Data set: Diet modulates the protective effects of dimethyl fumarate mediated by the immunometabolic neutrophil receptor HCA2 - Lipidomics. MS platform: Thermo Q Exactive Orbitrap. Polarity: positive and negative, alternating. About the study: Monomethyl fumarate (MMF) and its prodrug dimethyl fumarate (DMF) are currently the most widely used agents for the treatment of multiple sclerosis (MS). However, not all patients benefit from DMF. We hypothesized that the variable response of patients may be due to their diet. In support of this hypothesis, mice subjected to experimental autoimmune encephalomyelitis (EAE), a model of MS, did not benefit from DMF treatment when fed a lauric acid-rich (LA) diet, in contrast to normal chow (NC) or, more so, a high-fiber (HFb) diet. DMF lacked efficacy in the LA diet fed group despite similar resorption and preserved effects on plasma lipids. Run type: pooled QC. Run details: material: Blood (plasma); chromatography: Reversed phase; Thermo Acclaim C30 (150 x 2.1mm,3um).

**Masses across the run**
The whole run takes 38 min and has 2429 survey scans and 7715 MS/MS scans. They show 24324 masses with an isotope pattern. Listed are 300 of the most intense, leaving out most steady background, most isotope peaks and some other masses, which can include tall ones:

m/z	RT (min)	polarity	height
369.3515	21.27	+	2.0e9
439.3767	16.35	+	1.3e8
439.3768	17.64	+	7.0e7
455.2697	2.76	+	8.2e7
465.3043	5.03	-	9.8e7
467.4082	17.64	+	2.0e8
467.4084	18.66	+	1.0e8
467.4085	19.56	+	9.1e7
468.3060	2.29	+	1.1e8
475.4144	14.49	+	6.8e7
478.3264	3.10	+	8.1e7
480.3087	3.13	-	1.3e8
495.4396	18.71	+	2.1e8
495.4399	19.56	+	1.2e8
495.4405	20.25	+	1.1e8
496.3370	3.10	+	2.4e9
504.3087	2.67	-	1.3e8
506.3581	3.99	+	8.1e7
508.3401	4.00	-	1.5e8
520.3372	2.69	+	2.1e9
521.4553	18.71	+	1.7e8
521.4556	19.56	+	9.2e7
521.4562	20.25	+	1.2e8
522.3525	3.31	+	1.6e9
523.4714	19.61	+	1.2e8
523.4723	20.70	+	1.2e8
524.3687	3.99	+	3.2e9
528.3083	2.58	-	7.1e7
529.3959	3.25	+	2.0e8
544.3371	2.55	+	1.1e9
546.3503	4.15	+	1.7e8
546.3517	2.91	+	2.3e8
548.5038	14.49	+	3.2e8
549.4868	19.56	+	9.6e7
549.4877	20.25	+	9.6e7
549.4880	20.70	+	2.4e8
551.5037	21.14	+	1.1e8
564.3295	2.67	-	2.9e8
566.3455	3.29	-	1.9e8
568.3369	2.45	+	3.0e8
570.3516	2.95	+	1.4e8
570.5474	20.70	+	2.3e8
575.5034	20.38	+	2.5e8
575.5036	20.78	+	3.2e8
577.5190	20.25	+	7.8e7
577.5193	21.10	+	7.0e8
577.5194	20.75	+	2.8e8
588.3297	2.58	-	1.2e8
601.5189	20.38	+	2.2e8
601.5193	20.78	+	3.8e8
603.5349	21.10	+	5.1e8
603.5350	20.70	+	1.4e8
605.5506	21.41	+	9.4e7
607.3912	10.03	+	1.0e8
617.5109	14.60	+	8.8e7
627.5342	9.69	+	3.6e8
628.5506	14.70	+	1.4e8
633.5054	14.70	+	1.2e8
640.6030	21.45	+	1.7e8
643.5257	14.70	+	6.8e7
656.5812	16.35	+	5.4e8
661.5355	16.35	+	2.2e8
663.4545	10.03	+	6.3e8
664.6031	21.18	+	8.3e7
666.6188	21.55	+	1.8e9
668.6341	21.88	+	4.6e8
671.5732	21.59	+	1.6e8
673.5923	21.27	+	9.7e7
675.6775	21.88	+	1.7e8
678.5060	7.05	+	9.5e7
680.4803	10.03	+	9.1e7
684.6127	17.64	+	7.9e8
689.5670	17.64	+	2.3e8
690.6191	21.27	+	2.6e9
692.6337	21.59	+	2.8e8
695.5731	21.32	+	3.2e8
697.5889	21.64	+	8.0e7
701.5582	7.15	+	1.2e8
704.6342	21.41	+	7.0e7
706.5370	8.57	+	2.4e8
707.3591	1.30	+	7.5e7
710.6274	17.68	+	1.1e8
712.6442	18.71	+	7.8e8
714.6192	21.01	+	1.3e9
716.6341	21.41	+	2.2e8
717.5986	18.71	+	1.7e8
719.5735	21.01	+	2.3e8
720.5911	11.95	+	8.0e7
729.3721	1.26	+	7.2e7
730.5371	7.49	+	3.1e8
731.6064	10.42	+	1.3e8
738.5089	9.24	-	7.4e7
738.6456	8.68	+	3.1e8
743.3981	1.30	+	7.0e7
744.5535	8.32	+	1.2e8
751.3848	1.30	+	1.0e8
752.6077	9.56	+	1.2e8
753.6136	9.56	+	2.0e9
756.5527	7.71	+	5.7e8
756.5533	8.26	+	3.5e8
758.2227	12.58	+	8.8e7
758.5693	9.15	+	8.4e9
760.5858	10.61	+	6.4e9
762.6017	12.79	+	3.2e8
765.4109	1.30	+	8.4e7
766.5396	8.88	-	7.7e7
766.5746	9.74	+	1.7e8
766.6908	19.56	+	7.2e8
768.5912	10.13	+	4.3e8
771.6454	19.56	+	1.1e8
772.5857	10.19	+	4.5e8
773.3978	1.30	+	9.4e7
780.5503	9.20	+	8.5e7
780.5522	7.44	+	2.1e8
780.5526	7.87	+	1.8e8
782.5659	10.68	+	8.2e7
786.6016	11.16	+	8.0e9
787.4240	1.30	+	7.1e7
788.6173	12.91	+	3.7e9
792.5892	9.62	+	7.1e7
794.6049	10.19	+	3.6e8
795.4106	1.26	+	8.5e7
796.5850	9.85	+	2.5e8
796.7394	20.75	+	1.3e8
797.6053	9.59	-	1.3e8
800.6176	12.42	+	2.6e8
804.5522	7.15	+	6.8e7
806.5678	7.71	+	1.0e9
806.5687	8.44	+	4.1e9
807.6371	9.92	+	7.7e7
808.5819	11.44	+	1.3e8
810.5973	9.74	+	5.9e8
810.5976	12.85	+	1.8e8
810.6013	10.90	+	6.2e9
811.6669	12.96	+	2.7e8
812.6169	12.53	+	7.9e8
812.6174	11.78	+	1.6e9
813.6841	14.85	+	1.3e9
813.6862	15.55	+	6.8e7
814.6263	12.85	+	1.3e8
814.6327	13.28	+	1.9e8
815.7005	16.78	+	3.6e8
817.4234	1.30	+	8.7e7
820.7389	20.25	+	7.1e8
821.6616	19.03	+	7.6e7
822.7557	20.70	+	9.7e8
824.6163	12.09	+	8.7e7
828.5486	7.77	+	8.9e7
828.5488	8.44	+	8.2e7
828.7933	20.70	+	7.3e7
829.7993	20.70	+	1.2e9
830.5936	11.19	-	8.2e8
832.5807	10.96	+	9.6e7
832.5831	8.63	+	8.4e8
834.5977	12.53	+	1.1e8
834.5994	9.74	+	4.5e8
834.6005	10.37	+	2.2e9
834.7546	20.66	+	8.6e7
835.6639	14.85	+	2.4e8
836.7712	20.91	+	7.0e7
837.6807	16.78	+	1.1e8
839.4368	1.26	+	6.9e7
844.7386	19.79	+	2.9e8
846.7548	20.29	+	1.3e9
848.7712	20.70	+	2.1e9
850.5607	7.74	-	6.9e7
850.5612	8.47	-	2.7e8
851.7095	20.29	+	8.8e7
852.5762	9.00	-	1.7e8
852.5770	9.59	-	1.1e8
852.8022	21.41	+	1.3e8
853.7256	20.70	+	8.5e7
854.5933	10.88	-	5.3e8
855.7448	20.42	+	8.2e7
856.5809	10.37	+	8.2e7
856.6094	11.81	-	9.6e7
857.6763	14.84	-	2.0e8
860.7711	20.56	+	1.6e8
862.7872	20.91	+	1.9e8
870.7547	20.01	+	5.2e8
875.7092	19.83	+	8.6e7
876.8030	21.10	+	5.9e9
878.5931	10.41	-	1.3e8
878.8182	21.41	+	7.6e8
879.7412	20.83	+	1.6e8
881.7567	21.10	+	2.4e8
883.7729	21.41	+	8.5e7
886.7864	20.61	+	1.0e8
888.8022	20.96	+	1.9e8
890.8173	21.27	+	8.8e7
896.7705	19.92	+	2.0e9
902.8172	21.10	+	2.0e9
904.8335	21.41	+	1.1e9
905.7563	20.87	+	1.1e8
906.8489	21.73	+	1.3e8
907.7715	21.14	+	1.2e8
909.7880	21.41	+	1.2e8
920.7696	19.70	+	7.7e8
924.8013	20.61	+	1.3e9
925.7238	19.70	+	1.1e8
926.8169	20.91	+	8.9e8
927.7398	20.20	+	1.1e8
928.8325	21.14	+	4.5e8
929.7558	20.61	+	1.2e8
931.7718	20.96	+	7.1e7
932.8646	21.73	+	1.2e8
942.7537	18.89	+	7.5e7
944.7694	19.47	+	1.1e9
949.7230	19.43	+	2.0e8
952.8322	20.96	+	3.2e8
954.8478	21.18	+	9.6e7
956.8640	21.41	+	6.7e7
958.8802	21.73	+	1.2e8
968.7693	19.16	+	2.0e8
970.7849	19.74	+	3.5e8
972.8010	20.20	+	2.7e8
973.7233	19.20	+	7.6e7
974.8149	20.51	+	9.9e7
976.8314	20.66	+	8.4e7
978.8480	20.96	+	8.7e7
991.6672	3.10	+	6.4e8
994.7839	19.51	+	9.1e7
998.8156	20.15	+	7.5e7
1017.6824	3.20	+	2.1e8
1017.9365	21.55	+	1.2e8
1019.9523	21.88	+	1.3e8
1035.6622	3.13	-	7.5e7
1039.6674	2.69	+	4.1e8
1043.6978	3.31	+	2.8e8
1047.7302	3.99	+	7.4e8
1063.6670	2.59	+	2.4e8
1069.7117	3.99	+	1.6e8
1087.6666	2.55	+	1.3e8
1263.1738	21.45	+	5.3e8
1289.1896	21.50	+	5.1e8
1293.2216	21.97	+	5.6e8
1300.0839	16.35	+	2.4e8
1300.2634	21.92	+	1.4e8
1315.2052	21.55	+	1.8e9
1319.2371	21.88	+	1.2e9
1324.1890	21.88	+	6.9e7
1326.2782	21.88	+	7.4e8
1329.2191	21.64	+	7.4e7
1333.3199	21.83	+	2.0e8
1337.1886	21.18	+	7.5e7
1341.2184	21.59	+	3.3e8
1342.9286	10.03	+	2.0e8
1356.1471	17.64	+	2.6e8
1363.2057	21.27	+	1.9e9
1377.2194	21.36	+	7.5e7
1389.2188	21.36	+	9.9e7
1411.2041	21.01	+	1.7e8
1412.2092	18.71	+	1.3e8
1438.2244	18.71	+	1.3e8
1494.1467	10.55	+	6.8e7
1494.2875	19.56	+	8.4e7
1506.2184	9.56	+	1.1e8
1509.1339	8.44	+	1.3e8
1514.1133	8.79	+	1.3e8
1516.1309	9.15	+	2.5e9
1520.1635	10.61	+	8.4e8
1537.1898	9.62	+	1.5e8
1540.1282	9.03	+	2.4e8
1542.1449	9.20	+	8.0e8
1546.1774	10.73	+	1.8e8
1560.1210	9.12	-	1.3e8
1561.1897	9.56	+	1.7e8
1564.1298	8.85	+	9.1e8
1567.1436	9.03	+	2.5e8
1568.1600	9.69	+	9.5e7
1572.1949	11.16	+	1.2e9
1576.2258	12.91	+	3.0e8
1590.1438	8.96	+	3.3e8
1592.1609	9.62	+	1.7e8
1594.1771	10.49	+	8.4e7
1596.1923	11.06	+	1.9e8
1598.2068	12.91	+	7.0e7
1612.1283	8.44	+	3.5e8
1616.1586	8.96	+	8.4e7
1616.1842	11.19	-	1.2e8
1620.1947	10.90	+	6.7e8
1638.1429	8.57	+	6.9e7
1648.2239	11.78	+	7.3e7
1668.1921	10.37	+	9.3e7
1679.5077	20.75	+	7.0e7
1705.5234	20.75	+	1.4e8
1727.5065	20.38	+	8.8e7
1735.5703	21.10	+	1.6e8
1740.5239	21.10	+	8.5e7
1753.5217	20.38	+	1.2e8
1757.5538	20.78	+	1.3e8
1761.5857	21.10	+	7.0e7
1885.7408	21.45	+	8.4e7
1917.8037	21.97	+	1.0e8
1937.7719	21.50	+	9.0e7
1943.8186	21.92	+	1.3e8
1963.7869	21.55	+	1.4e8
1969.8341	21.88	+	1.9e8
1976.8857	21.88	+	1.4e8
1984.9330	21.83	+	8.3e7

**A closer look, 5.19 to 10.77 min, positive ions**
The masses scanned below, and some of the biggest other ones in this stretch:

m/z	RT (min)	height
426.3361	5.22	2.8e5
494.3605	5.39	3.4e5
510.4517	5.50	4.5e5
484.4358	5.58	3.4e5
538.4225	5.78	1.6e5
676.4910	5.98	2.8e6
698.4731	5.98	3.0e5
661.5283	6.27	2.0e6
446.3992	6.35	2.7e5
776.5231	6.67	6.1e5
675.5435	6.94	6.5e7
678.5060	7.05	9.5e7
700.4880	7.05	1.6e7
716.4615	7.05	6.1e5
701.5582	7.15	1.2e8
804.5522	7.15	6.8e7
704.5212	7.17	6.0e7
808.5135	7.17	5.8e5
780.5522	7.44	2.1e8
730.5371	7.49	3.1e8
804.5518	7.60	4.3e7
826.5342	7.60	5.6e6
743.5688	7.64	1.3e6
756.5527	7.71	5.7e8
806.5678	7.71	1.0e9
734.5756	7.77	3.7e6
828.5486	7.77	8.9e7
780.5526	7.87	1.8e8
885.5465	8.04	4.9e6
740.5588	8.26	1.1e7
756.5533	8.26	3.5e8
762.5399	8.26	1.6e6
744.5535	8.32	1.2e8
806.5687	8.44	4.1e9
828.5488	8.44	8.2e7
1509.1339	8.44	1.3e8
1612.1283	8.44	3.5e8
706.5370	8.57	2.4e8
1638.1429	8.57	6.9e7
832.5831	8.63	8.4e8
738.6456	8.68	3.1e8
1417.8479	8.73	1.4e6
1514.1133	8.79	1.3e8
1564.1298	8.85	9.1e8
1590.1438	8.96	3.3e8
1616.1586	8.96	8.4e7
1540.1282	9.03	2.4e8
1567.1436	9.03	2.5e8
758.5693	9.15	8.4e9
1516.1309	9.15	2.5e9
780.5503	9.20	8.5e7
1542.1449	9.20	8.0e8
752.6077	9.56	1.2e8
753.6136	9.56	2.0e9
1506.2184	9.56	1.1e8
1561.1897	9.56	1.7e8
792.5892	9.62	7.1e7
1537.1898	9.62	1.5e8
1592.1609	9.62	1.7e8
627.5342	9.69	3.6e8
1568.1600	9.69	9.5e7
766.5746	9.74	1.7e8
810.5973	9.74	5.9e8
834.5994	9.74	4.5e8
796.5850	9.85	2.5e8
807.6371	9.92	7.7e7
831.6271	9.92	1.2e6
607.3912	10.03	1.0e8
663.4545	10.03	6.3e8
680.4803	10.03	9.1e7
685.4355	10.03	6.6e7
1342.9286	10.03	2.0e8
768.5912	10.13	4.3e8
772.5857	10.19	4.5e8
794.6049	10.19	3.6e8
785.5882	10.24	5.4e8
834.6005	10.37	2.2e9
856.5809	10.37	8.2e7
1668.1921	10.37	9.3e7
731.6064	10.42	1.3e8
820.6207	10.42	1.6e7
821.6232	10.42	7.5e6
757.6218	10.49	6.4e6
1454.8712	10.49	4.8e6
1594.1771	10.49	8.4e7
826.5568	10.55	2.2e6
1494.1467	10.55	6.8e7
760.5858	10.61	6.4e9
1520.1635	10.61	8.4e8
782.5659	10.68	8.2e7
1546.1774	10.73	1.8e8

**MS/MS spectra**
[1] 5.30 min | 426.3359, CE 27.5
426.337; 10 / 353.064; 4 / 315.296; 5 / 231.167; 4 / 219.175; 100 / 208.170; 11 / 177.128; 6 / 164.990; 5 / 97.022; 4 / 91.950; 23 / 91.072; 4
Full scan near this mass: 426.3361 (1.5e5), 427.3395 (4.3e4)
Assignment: The ion is C28H44NO2+. Class: Benzene and substituted derivatives.
Fragment ions:
  177.128: C12H17O+
  208.170: C13H22NO+
  219.175: C15H23O+
  426.337: precursor

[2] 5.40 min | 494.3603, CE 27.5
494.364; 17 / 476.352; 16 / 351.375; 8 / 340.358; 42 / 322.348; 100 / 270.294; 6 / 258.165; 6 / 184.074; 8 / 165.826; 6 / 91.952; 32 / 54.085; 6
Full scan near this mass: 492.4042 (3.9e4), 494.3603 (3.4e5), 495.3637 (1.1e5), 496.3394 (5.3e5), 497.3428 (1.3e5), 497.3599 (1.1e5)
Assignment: Likely the lipid LPE O-20:1 (C25H52NO6P, [M+H]+).
Fragment ions:
  184.074: C5H15NO4P+
  322.348: C22H44N+ (loss of C3H9O6P)
  340.358: C22H46NO+ (loss of C3H7O5P)
  476.352: C25H51NO5P+ (loss of H2O)
  494.364: precursor

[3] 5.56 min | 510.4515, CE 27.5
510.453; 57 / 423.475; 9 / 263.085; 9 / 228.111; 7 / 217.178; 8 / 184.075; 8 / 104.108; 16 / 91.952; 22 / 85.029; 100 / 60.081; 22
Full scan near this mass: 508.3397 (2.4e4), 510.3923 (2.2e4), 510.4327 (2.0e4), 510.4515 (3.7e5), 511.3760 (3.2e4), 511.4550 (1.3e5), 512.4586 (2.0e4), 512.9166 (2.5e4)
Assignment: The ion is C31H60NO4+. Class: Fatty Acyls.
Fragment ions:
  60.081: C3H10N+
  85.029: C4H5O2+
  104.108: C5H14NO+
  510.453: precursor

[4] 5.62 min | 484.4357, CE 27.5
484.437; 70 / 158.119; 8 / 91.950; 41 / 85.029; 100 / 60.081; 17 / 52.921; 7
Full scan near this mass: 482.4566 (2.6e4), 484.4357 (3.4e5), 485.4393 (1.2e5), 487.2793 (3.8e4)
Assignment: The ion is C29H58NO4+. Class: Fatty Acyls.
Fragment ions:
  60.081: C3H10N+
  85.029: C4H5O2+
  158.119: C8H16NO2+
  484.437: precursor

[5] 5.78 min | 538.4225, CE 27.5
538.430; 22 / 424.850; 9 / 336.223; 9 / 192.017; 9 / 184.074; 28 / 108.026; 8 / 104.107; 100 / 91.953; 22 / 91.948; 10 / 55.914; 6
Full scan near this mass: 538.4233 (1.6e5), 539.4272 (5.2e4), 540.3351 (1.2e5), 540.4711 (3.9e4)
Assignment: C28H61NO6P+; most likely C28H60NO6P as [M+H]+. No structure assigned. Class: Glycerophospholipids.
Possible structures for C28H60NO6P [M+H]+ (probability):
  12% CC(C)CCCC(C)CCCC(C)CCCC(C)CCC(OP(=O)([O-])OCC[N+](C)(C)C)C(O)CO
  5% CCCCCCCCCCCCCCCCCCOCC(COP(=O)([O-])OCC[N+](C)(C)C)OCC
  83% not listed
Fragment ions:
  104.107: C5H14NO+
  184.074: C5H15NO4P+
  538.430: precursor

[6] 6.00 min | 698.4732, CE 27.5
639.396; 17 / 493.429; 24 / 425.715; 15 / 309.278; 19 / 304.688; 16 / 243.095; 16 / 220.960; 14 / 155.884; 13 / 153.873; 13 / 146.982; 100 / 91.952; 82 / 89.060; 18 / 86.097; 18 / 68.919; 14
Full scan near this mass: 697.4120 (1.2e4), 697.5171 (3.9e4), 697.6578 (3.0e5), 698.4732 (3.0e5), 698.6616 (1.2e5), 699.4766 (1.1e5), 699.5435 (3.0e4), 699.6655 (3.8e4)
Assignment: Likely the lipid PC 28:1 (C36H70NO8P, [M+Na]+).

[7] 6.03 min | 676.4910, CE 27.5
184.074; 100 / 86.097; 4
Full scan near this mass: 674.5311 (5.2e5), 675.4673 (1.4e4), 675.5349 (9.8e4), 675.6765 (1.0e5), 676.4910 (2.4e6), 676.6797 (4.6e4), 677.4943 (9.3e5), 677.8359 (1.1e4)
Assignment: Elutes with scan 6, and together they fit one molecule, C36H70NO8P, as [M+Na]+ there and [M+H]+ here. [M+H]+ of PC 28:1, C36H70NO8P (rule-based lipid annotation). Sum composition; the individual chains are not resolved.
Fragment ions:
  184.074: C5H15NO4P+

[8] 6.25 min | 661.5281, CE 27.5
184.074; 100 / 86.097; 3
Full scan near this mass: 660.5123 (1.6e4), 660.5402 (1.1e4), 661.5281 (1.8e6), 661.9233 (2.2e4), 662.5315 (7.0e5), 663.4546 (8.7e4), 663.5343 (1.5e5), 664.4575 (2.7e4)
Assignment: [M+H]+ of SM 31:1;O2, C36H73N2O6P.
Fragment ions:
  184.074: C5H15NO4P+

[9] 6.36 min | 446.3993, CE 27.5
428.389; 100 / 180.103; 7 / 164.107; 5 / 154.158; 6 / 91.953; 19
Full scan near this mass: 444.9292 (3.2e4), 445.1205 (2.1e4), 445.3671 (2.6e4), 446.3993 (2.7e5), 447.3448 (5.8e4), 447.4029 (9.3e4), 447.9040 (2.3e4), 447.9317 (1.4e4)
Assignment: The ion is C29H52NO2+.
Fragment ions:
  164.107: C10H14NO+
  180.103: C10H14NO2+
  428.389: C29H50NO+ (loss of H2O)

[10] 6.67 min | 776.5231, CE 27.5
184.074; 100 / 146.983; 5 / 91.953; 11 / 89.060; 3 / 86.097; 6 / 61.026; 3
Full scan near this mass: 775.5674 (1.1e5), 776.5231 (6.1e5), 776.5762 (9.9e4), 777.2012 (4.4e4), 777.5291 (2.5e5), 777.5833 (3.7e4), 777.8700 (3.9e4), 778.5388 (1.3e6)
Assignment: C44H75NO8P+; most likely C44H74NO8P as [M+H]+. No structure assigned. Class: Glycerophospholipids.
Fragment ions:
  86.097: C5H12N+
  184.074: C5H15NO4P+

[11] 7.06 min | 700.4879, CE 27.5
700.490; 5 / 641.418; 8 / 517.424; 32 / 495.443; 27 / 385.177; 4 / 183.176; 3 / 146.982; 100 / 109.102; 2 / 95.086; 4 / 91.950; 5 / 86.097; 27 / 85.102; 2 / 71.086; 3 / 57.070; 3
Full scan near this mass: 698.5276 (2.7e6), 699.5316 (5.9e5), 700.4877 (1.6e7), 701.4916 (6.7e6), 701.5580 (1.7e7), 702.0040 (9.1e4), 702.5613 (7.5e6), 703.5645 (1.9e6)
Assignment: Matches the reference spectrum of PC 28:0: C36H72NO8P, ion [M+Na]+. Class: phosphatidylcholine.
Fragment ions:
  57.070: C4H9+
  71.086: C5H11+
  85.102: C6H13+
  86.097: C5H12N+
  95.086: C7H11+
  109.102: C8H13+
  146.982: C2H5NaO4P+
  700.490: precursor

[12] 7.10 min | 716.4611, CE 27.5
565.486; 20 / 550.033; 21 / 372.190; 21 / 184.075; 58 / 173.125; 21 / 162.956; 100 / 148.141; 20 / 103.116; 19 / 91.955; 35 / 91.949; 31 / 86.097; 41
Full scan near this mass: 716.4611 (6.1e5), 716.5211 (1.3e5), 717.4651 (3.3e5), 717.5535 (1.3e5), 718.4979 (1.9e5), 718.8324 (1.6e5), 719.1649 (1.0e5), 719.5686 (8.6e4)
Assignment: Appears at about the same time as scan 11, and together they fit one molecule, C36H72NO8P, as [M+Na]+ there and [M+K]+ here. [M+K]+ of PC 28:0, C36H72NO8P. Another ion of the same compound would help confirm this.
Fragment ions:
  86.097: C5H12N+
  162.956: C2H5KO4P+

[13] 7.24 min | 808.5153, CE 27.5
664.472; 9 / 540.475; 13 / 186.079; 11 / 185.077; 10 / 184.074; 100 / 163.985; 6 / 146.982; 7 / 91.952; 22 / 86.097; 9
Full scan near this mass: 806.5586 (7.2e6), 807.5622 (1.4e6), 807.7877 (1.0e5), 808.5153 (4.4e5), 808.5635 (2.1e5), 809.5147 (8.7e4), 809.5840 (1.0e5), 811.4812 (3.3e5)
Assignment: [M+H]+ of PS 38:6, C44H74NO10P.
Fragment ions:
  86.097: C5H12N+
  184.074: C5H15NO4P+
  664.472: C38H67NO6P+ (loss of C6H8O4)

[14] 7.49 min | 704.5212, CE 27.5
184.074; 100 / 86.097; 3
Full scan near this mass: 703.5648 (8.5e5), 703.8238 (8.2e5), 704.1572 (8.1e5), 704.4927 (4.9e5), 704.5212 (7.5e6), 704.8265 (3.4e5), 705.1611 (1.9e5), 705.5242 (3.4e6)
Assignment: The ion is C38H75NO8P+. Class: Glycerophospholipids.
Fragment ions:
  184.074: C5H15NO4P+

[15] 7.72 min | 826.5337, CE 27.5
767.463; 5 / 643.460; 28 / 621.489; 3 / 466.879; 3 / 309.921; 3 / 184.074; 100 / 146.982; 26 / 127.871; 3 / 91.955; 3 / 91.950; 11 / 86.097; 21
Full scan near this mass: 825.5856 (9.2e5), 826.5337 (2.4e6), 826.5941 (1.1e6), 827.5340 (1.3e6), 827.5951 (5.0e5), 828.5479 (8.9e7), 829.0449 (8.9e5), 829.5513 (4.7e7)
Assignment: The ion is C46H78NNaO8P+. Class: Glycerophospholipids. Another ion of the same compound would help confirm this.
Fragment ions:
  86.097: C5H12N+
  146.982: C2H5NaO4P+
  767.463: C43H69NaO8P+ (loss of C3H9N)

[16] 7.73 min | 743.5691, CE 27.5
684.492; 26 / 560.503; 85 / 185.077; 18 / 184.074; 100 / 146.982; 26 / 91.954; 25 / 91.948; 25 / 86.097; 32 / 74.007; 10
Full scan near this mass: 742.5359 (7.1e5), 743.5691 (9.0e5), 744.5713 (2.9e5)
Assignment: The ion is C39H81N2NaO7P+.
Fragment ions:
  86.097: C5H12N+
  146.982: C2H5NaO4P+
  684.492: C36H72NNaO7P+ (loss of C3H9N)

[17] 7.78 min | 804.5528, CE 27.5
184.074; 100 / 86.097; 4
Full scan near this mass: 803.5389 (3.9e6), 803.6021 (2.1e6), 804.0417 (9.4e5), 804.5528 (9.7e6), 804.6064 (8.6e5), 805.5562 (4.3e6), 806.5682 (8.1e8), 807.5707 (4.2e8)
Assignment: Level 3: PC 38:7 | C46H78NO8P | [M+H]+.
Fragment ions:
  86.097: C5H12N+
  184.074: C5H15NO4P+

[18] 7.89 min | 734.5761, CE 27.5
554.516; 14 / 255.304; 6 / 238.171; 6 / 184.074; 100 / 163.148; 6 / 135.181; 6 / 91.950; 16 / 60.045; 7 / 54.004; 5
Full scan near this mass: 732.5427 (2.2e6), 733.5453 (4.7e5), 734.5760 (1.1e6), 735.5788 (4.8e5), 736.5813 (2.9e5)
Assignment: Losses from the precursor: C6H12O6 to 554.516. Small ions: 60.045 C2H6NO+.

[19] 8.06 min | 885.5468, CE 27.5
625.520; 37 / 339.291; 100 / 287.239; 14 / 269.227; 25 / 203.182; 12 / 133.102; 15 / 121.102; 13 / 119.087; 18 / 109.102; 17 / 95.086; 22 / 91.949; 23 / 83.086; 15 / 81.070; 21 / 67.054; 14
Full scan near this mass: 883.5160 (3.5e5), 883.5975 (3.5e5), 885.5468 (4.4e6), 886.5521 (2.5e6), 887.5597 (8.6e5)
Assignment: C47H82O13P+; most likely C47H81O13P as [M+H]+. No structure assigned. Class: Glycerophospholipids.
Fragment ions:
  67.054: C5H7+
  81.070: C6H9+
  83.086: C6H11+
  95.086: C7H11+
  109.102: C8H13+
  119.087: C9H11+
  121.102: C9H13+
  133.102: C10H13+
  203.182: C15H23+
  269.227: C20H29+
  287.239: C20H31O+
  339.291: C21H39O3+

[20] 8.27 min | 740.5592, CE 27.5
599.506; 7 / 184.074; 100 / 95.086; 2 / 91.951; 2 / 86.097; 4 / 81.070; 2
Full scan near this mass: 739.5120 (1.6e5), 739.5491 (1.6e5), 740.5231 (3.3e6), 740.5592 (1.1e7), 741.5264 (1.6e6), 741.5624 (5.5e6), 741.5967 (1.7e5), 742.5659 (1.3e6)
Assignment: ether phosphatidylcholine; PC O-34:4; C42H78NO7P; [M+H]+.
Fragment ions:
  184.074: C5H15NO4P+
  599.506: C39H67O4+

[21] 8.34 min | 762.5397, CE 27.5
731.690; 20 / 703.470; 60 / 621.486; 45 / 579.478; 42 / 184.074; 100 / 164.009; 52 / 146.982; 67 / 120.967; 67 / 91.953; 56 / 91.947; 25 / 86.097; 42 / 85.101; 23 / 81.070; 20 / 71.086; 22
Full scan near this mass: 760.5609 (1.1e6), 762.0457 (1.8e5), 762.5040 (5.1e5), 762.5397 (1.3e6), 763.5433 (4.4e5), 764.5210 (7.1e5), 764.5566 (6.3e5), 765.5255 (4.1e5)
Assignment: Comes out with scan 20, and together they fit one molecule, C42H78NO7P, as [M+H]+ there and [M+Na]+ here. The ion is then C42H78NNaO7P+.
Fragment ions:
  71.086: C5H11+
  81.070: C6H9+
  85.101: C6H13+
  86.097: C5H12N+
  146.982: C2H5NaO4P+
  164.009: C2H8NNaO4P+
  703.470: C39H69NaO7P+ (loss of C3H9N)

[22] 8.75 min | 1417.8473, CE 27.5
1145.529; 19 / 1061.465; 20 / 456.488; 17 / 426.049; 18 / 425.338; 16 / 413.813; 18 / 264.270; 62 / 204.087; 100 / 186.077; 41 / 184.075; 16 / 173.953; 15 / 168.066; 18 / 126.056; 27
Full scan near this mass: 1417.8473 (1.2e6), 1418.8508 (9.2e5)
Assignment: The ion is C67H125N4O27+. Another ion of the same compound would help confirm this.
Fragment ions:
  126.056: C6H8NO2+
  168.066: C8H10NO3+
  186.077: C8H12NO4+
  204.087: C8H14NO5+
  264.270: C18H34N+
  456.488: C28H62N3O+
  1061.465: C46H77O27+

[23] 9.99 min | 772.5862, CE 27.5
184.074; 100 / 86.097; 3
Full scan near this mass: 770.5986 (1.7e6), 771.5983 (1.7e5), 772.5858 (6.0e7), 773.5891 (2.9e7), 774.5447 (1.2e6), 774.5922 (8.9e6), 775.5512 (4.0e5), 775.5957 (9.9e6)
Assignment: C43H83NO8P+; most likely C43H82NO8P as [M+H]+. No structure assigned. Class: Glycerophospholipids.
Fragment ions:
  184.074: C5H15NO4P+

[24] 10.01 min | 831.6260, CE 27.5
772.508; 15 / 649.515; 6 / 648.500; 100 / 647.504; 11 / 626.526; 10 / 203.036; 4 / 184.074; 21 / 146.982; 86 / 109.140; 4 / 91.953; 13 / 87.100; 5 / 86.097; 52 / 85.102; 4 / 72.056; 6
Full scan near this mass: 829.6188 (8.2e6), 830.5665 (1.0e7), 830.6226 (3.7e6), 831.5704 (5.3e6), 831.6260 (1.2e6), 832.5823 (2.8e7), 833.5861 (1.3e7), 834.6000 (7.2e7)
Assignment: Ion formula probably C47H87N2NaO6P+. What was isolated is the M+2 isotope of that ion. The spectrum may be mixed.

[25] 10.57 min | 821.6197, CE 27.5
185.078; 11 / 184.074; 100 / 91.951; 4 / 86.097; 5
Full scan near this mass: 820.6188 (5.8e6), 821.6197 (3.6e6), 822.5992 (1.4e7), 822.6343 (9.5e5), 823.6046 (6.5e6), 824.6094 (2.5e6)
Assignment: Likely the lipid PC O-40:6 (C48H86NO7P, [M+H]+). What was isolated is the M+1 isotope of that ion.

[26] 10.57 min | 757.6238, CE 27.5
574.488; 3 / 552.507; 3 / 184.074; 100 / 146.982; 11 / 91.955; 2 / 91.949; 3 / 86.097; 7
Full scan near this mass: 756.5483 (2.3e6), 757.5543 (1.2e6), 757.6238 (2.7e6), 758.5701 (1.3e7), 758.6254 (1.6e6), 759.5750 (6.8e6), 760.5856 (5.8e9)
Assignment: [M+H]+ of SM 38:2;O2, C43H85N2O6P.
Fragment ions:
  86.097: C5H12N+
  184.074: C5H15NO4P+

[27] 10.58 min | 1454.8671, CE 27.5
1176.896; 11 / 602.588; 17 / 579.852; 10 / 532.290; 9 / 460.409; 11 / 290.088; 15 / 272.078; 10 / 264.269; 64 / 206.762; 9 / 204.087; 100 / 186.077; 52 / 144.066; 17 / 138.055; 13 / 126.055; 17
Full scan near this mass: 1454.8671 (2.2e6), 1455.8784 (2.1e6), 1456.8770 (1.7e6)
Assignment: C71H128N3O27+; most likely C71H127N3O27 as [M+H]+. No structure assigned. Class: Sphingolipids.
Fragment ions:
  126.055: C6H8NO2+
  138.055: C7H8NO2+
  144.066: C6H10NO3+
  186.077: C8H12NO4+
  204.087: C8H14NO5+
  264.269: C18H34N+
  272.078: C11H14NO7+
  290.088: C11H16NO8+
  460.409: C34H52+•

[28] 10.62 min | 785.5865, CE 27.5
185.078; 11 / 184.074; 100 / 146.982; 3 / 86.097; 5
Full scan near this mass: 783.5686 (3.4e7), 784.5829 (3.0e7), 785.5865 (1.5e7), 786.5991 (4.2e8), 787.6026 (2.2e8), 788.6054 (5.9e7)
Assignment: Likely the lipid PC 36:3 (C44H82NO8P, [M+H]+). What was isolated is the M+1 isotope of that ion.

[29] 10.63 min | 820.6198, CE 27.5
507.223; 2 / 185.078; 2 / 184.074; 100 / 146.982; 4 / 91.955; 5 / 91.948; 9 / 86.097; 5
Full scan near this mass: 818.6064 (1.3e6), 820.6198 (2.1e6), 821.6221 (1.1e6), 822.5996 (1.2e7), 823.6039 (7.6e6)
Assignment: C48H87NO7P+; most likely C48H86NO7P as [M+H]+. No structure assigned. Class: Glycerophospholipids. This scan alone may not settle the call.
Fragment ions:
  86.097: C5H12N+
  184.074: C5H15NO4P+

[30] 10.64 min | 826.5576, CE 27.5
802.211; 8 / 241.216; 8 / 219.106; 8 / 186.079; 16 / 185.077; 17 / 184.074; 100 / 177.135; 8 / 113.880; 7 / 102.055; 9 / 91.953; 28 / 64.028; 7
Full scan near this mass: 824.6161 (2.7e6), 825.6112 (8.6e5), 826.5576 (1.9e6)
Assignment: A weak lead: PS 39:4, C45H80NO10P, [M+H]+.
Fragment ions:
  102.055: C4H8NO2+
  184.074: C5H15NO4P+
  241.216: C15H29O2+

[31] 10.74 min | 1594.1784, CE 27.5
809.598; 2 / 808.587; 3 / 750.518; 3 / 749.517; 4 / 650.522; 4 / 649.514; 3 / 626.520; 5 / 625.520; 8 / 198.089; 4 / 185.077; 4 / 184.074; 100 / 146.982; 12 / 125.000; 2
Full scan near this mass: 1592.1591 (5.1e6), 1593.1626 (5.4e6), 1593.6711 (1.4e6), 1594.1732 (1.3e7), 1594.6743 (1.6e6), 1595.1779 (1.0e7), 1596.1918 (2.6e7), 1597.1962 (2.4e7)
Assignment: Likely the lipid PC 36:2 (C44H84NO8P, [2M+Na]+). Another ion of the same compound would help confirm this.
Fragment ions:
  146.982: C2H5NaO4P+

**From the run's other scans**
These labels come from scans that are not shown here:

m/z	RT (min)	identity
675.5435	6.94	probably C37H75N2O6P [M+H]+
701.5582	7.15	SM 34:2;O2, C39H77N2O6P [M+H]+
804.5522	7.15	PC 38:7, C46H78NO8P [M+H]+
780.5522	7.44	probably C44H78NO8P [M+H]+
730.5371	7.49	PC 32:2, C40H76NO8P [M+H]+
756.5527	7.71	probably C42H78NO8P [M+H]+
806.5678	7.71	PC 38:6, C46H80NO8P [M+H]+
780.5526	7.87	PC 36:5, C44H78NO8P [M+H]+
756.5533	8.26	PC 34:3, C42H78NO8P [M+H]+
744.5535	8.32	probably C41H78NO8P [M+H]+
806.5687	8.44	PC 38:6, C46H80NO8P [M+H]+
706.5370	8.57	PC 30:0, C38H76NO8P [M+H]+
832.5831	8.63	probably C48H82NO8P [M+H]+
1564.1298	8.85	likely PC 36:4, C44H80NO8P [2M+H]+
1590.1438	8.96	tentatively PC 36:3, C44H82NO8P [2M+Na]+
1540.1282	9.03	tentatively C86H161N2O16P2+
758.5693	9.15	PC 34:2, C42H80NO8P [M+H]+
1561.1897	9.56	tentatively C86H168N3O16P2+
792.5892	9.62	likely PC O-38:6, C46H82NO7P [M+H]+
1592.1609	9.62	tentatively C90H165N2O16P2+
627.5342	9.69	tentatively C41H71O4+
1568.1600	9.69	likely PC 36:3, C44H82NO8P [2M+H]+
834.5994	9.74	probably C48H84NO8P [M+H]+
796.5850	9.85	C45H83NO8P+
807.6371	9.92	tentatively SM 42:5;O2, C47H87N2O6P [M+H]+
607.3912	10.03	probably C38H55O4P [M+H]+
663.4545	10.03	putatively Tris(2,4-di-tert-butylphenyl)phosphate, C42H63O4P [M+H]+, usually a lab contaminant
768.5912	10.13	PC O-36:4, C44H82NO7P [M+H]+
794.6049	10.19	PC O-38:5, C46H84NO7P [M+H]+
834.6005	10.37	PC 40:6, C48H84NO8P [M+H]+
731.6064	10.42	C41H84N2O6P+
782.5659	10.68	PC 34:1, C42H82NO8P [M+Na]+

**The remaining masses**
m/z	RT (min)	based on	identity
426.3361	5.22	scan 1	C28H44NO2+
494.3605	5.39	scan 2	likely LPE O-20:1, C25H52NO6P [M+H]+
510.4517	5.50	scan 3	C31H60NO4+
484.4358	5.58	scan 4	C29H58NO4+
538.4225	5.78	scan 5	probably C28H60NO6P [M+H]+
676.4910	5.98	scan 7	PC 28:1, C36H70NO8P [M+H]+
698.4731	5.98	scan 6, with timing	probably [M+Na]+ of the molecule that gives 676.4910 (PC 28:1)
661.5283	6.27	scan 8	SM 31:1;O2, C36H73N2O6P [M+H]+
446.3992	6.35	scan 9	C29H52NO2+
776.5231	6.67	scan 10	probably C44H74NO8P [M+H]+
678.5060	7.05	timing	probably [M+H]+ of the molecule that gives 700.4880 (putatively PC 28:0)
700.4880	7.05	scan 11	putatively PC 28:0, C36H72NO8P [M+Na]+
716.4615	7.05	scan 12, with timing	probably [M+K]+ of the molecule that gives 700.4880 (putatively PC 28:0)
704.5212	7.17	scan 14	C38H75NO8P+
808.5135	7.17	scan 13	PS 38:6, C44H74NO10P [M+H]+
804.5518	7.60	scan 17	PC 38:7, C46H78NO8P [M+H]+
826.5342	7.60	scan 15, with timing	probably [M+Na]+ of the molecule that gives 804.5518 (PC 38:7)
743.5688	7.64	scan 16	C39H81N2NaO7P+
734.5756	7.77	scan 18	no label
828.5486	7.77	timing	probably [M+Na]+ of the molecule that gives 806.5678 (PC 38:6)
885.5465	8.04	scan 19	probably C47H81O13P [M+H]+
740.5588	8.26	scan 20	PC O-34:4, C42H78NO7P [M+H]+
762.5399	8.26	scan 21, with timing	probably [M+Na]+ of the molecule that gives 740.5588 (PC O-34:4)
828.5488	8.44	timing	probably [M+Na]+ of the molecule that gives 806.5687 (PC 38:6)
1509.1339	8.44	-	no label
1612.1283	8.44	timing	probably [2M+H]+ of the molecule that gives 806.5687 (PC 38:6)
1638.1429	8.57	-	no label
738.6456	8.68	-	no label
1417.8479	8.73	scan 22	probably C67H125N4O27+
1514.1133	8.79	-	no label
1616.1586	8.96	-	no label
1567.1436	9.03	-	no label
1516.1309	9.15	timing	probably [2M+H]+ of the molecule that gives 758.5693 (PC 34:2)
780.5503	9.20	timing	probably [M+Na]+ of the molecule that gives 758.5693 (PC 34:2)
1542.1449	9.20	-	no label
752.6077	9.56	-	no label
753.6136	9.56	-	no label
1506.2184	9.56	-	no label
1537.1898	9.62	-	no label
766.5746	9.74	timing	probably [M+H-H2O]+ of the molecule that gives 1568.1600 (likely PC 36:3)
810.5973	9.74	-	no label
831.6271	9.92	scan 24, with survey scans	probably an isotope peak of 829.6185
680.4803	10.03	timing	probably [M+NH4]+ of the molecule that gives 663.4545 (putatively Tris(2,4-di-tert-butylphenyl)phosphate), usually a lab contaminant
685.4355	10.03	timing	probably [M+Na]+ of the molecule that gives 663.4545 (putatively Tris(2,4-di-tert-butylphenyl)phosphate), usually a lab contaminant
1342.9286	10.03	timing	probably [2M+NH4]+ of the molecule that gives 663.4545 (putatively Tris(2,4-di-tert-butylphenyl)phosphate), usually a lab contaminant
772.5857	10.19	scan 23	probably C43H82NO8P [M+H]+
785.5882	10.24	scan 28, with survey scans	probably an isotope peak of 784.5853
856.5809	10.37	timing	probably [M+Na]+ of the molecule that gives 834.6005 (PC 40:6)
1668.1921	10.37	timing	probably [2M+H]+ of the molecule that gives 834.6005 (PC 40:6)
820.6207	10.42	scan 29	probably C48H86NO7P [M+H]+
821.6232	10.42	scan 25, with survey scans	probably an isotope peak of 820.6207
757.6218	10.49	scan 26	SM 38:2;O2, C43H85N2O6P [M+H]+
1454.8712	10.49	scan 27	probably C71H127N3O27 [M+H]+
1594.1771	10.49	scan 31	likely PC 36:2, C44H84NO8P [2M+Na]+
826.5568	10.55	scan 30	tentatively PS 39:4, C45H80NO10P [M+H]+
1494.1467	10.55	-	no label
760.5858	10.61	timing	probably [M+H]+ of the molecule that gives 782.5659 (PC 34:1)
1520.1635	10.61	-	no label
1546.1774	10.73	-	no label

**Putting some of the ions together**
- At 5.98 min, 2 masses probably come from one molecule, PC 28:1 (C36H70NO8P): 676.4910 [M+H]+ and 698.4731 [M+Na]+.
- At 7.05 min, 3 masses probably come from one molecule, putatively PC 28:0 (C36H72NO8P): 700.4880 [M+Na]+, 678.5060 [M+H]+ and 716.4615 [M+K]+.
- At 7.60 min, 2 masses probably come from one molecule, PC 38:7 (C46H78NO8P): 804.5518 [M+H]+ and 826.5342 [M+Na]+.
- At 7.71 min, 2 masses probably come from one molecule, PC 38:6 (C46H80NO8P): 806.5678 [M+H]+ and 828.5486 [M+Na]+.
- At 8.26 min, 2 masses probably come from one molecule, PC O-34:4 (C42H78NO7P): 740.5588 [M+H]+ and 762.5399 [M+Na]+.
- At 8.44 min, 3 masses probably come from one molecule, PC 38:6 (C46H80NO8P): 806.5687 [M+H]+, 828.5488 [M+Na]+ and 1612.1283 [2M+H]+.
- At 9.15 min, 3 masses probably come from one molecule, PC 34:2 (C42H80NO8P): 758.5693 [M+H]+, 780.5503 [M+Na]+ and 1516.1309 [2M+H]+.
- At 9.69 min, 2 masses probably come from one molecule, likely PC 36:3 (C44H82NO8P): 1568.1600 [2M+H]+ and 766.5746 [M+H-H2O]+.
- At 10.03 min, 4 masses probably come from one molecule, putatively Tris(2,4-di-tert-butylphenyl)phosphate (C42H63O4P), usually a lab contaminant: 663.4545 [M+H]+, 685.4355 [M+Na]+, 680.4803 [M+NH4]+ and 1342.9286 [2M+NH4]+.
- At 10.37 min, 3 masses probably come from one molecule, PC 40:6 (C48H84NO8P): 834.6005 [M+H]+, 856.5809 [M+Na]+ and 1668.1921 [2M+H]+.
- At 10.68 min, 2 masses probably come from one molecule, PC 34:1 (C42H82NO8P): 782.5659 [M+Na]+ and 760.5858 [M+H]+.